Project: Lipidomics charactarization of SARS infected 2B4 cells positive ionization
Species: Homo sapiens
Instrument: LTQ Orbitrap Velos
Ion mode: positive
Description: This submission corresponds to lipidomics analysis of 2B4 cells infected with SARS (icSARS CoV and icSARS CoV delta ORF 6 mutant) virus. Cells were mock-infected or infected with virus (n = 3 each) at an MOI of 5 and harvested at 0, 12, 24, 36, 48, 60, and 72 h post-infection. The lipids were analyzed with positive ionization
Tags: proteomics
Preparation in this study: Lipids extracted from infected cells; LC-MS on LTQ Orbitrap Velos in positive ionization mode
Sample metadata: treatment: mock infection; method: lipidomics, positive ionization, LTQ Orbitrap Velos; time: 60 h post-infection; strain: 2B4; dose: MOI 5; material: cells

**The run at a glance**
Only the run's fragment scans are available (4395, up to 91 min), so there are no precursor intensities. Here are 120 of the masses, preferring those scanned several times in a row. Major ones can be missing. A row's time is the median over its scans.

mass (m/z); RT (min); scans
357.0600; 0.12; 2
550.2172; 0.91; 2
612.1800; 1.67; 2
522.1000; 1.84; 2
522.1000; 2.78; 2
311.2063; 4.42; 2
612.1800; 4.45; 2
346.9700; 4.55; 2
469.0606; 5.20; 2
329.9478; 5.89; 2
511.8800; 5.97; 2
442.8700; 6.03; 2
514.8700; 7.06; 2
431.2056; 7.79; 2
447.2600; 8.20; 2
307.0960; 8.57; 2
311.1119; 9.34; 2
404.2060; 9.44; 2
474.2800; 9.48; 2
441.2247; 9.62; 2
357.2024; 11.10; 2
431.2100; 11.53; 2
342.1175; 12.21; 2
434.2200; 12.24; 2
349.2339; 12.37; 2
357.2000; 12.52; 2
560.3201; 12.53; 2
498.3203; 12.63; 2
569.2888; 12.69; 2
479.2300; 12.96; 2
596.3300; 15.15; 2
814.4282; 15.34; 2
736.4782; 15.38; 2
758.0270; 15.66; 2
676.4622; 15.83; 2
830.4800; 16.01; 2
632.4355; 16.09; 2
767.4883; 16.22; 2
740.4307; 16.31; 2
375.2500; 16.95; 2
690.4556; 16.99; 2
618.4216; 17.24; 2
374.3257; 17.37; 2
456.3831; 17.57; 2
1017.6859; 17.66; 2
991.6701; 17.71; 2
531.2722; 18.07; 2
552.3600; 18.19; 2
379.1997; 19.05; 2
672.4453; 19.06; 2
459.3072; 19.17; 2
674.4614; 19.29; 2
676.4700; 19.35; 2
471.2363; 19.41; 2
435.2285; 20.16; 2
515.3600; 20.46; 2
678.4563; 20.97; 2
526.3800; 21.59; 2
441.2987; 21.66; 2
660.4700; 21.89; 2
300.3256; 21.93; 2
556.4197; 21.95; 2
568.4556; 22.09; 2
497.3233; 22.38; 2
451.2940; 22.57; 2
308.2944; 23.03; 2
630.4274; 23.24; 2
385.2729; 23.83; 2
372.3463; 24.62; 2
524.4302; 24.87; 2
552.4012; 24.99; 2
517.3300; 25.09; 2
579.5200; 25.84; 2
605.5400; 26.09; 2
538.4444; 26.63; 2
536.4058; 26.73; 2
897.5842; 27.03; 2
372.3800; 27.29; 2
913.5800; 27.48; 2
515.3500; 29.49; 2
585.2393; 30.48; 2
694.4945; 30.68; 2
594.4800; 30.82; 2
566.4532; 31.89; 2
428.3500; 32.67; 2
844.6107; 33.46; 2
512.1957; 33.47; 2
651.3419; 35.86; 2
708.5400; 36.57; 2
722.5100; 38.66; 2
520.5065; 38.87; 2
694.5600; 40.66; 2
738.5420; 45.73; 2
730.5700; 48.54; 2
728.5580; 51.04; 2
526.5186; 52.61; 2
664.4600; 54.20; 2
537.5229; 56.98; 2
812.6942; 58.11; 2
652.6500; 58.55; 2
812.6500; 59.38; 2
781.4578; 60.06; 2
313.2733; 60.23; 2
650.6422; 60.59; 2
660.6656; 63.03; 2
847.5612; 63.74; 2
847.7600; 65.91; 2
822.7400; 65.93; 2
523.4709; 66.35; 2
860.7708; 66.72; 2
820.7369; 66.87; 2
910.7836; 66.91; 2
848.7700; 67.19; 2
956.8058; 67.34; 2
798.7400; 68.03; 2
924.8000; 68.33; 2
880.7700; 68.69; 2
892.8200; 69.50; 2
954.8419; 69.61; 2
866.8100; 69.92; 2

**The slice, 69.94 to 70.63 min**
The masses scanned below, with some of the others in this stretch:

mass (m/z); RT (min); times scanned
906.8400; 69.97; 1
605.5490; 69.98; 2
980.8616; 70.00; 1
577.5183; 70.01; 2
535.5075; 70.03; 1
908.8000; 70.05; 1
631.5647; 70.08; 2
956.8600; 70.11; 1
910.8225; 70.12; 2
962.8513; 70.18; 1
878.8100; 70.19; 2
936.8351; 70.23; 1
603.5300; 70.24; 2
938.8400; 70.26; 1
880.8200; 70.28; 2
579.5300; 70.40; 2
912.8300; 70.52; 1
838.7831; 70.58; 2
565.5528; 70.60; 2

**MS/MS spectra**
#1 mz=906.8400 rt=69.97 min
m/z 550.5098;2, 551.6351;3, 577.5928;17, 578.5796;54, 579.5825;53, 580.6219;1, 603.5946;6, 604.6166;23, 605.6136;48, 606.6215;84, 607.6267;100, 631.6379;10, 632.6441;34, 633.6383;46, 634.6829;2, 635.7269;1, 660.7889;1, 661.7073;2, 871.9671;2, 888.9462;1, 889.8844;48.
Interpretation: Best ion formula, uncertain: C57H110NO6+. What was isolated is the M+2 isotope of that ion.

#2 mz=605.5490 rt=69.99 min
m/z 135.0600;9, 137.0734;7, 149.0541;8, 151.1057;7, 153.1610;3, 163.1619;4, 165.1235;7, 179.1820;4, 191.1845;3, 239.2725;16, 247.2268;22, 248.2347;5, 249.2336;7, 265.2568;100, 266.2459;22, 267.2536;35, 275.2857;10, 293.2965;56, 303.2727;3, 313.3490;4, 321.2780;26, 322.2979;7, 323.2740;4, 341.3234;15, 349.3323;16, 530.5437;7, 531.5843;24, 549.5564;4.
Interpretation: Best ion formula, uncertain: C39H73O4+.

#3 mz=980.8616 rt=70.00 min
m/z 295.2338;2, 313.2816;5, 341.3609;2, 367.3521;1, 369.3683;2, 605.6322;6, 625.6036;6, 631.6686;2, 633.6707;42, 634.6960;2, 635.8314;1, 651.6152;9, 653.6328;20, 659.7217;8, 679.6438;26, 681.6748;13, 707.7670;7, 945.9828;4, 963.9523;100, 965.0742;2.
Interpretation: Best ion formula, uncertain: C63H114NO6+.

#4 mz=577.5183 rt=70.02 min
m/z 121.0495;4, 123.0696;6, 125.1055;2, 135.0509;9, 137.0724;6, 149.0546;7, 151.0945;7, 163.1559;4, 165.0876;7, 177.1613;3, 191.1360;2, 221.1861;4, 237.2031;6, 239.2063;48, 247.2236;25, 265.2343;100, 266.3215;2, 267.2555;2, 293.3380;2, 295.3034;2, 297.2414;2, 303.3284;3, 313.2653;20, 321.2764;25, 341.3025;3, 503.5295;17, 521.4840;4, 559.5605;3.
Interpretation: Composition C37H69O4+; not identified further. A better scan would help confirm this. Much of the strong signal is not assigned to this ion.

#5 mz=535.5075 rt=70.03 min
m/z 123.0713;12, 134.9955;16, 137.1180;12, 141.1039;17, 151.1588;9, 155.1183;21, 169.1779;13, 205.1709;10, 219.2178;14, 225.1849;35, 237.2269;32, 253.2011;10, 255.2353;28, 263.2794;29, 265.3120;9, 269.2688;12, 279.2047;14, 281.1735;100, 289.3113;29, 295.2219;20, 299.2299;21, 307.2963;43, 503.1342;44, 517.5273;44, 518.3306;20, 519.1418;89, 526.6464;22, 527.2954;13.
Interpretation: Low-mass fragments fit 155.1183 C8H15N2O+.

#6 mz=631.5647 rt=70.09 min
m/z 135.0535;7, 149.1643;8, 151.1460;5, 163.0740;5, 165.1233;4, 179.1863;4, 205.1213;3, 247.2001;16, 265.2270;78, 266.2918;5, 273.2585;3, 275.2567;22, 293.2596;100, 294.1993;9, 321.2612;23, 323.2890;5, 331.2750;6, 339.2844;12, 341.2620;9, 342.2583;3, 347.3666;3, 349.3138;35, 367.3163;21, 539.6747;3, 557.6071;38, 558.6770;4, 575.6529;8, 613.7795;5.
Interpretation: Composition C41H75O4+; not identified further. A better scan would help confirm this. Much of the strong signal is not assigned to this ion.

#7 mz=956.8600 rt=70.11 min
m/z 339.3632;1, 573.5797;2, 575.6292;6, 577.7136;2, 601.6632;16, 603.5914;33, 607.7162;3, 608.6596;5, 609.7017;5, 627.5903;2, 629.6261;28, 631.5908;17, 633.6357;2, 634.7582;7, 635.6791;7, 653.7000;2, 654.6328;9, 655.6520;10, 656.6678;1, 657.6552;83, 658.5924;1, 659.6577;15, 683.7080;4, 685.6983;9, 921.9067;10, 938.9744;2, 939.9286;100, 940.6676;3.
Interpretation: Best ion formula, uncertain: C61H114NO6+.

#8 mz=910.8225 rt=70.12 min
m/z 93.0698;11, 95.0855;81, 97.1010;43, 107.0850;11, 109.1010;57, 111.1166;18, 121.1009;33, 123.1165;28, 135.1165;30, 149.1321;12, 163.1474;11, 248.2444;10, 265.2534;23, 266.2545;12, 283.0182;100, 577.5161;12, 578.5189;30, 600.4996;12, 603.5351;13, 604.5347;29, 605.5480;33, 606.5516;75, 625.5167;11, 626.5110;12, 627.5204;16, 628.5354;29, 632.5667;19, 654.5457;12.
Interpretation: Best ion formula, uncertain: C59H108NO5+. A better scan would help confirm this. (p = 0.76).
Peak formulas, by exact mass:
654.5457 C42H72NO4+
627.5204 C40H69NO4+•
626.5110 C40H68NO4+
625.5167 C41H69O4+
605.5480 C39H73O4+
603.5351 C39H71O4+
600.4996 C38H66NO4+
577.5161 C37H69O4+
265.2534 C18H33O+
163.1474 C12H19+
149.1321 C11H17+
135.1165 C10H15+
123.1165 C9H15+
121.1009 C9H13+
111.1166 C8H15+
109.1010 C8H13+
107.0850 C8H11+
97.1010 C7H13+
95.0855 C7H11+
93.0698 C7H9+

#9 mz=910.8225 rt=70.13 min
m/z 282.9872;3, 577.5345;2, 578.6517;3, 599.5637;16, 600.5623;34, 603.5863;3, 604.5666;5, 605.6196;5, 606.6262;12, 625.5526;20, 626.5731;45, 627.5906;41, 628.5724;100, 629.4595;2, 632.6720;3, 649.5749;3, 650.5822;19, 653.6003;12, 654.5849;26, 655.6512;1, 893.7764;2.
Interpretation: Best ion formula, uncertain: C59H108NO5+. A better scan would help confirm this.

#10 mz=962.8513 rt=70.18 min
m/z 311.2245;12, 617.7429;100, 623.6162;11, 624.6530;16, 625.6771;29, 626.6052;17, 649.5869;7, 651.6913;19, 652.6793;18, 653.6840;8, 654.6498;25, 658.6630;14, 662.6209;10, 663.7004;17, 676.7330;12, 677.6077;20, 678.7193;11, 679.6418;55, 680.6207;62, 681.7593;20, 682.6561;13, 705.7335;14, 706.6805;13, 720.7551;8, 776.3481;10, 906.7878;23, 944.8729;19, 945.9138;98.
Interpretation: Best ion formula, uncertain: C63H112NO5+. Another ion of the same compound would help confirm this.

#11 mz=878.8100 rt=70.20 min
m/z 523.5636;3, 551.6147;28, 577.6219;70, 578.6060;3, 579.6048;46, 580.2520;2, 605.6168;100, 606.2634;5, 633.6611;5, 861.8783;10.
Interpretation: Best ion formula, uncertain: C55H108NO6+.

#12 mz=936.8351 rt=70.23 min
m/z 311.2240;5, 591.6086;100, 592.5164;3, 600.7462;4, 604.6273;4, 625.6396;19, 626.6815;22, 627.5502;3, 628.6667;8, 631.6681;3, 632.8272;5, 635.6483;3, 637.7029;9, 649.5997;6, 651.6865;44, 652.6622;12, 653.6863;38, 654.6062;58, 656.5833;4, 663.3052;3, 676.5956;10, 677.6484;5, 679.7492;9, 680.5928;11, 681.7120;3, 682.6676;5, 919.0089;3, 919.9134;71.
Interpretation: Best ion formula, uncertain: C61H110NO5+. A better scan would help confirm this.

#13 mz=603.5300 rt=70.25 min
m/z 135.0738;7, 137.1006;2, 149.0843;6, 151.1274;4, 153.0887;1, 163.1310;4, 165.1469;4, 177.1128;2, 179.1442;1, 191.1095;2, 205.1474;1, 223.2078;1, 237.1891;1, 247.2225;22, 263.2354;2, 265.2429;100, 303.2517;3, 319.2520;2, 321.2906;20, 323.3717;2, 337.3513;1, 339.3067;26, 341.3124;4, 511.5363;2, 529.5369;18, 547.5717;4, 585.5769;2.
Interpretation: Composition C39H71O4+; not identified further. A better scan would help confirm this. Much of the strong signal is not assigned to this ion.

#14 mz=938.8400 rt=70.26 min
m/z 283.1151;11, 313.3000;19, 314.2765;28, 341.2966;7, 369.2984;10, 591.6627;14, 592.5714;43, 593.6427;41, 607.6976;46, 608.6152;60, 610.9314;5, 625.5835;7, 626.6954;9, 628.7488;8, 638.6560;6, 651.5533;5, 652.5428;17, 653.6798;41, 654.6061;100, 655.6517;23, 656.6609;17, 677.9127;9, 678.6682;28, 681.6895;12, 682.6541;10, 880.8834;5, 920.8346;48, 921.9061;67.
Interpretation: Best ion formula, uncertain: C61H110NO5+. What was isolated is the M+2 isotope of that ion.

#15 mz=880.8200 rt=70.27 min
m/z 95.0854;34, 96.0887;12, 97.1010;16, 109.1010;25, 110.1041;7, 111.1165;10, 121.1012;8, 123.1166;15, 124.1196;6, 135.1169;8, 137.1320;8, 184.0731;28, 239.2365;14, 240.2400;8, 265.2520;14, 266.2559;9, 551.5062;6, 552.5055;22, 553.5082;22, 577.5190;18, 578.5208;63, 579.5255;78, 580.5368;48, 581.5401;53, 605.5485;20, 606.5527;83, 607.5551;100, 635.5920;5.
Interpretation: Best ion formula, uncertain: C55H108NO6+. What was isolated is the M+2 isotope of that ion. (p = 0.53)

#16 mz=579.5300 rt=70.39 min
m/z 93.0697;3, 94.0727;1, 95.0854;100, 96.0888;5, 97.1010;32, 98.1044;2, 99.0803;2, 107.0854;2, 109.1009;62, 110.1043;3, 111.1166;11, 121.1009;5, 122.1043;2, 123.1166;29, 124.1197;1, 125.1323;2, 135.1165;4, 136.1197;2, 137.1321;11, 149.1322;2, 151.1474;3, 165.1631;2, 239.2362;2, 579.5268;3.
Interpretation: Best ion formula, uncertain: C37H71O4+.
Peak formulas, by exact mass:
137.1321 C10H17+
135.1165 C10H15+
123.1166 C9H15+
121.1009 C9H13+
111.1166 C8H15+
109.1009 C8H13+
97.1010 C7H13+
95.0854 C7H11+

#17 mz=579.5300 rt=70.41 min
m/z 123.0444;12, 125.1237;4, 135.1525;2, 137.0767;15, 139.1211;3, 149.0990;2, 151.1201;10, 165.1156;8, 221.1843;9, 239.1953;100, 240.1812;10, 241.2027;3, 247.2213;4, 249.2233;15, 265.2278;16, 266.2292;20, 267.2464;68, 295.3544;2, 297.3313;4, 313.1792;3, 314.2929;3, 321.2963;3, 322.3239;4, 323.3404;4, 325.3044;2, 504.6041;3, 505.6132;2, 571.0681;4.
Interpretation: Composition C37H71O4+; not identified further. A better scan would help confirm this.

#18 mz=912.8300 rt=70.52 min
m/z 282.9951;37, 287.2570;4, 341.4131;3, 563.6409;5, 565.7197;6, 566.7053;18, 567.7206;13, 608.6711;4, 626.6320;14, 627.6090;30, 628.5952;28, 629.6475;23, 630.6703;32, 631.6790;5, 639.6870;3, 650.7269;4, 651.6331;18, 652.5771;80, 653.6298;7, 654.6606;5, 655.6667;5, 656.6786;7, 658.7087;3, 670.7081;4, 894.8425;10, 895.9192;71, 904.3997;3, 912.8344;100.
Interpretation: Best ion formula, uncertain: C59H110NO5+. A better scan would help confirm this.

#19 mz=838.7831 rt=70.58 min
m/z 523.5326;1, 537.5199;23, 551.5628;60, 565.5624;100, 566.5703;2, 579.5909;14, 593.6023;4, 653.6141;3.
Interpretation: Best ion formula, uncertain: C52H104NO6+.

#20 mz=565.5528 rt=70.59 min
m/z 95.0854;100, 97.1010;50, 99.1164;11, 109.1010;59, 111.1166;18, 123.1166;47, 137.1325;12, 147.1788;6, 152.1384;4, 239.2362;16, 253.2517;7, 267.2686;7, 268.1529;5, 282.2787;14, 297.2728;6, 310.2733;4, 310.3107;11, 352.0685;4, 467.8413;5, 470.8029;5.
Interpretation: Candidate ion formulas, none certain: C37H73O3+, score 0.56. If right, neutral C37H72O3, [M+H]+. Assuming C37H73O3+: assigned ions: 267.2686 C18H35O+, 253.2517 C17H33O+, 239.2362 C16H31O+, 137.1325 C10H17+, 123.1166 C9H15+, 111.1166 C8H15+, 109.1010 C8H13+, 99.1164 C7H15+, 97.1010 C7H13+, 95.0854 C7H11+.

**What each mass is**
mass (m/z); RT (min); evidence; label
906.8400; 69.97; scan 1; perhaps an isotope peak of C57H110NO6+
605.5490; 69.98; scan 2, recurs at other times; tentatively C39H73O4+ (perhaps background, or a peak's tail)
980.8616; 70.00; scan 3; tentatively C63H114NO6+
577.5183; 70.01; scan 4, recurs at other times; probably C37H69O4+ (the spectrum may be mixed) (perhaps background, or a peak's tail)
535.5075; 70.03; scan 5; no label
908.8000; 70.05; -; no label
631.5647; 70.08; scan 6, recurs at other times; probably C41H75O4+ (the spectrum may be mixed) (perhaps background, or a peak's tail)
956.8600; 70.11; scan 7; tentatively C61H114NO6+
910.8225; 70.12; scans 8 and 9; tentatively C59H108NO5+
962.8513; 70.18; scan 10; tentatively C63H112NO5+
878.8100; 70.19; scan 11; tentatively C55H108NO6+
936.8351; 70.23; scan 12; tentatively C61H110NO5+
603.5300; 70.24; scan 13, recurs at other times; probably C39H71O4+ (the spectrum may be mixed) (perhaps background, or a peak's tail)
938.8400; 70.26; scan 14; perhaps an isotope peak of C61H110NO5+
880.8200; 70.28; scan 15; perhaps an isotope peak of C55H108NO6+
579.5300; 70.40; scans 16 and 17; tentatively C37H71O4+
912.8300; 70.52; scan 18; tentatively C59H110NO5+
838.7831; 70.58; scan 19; tentatively C52H104NO6+
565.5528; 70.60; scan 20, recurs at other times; no label (perhaps background, or a peak's tail)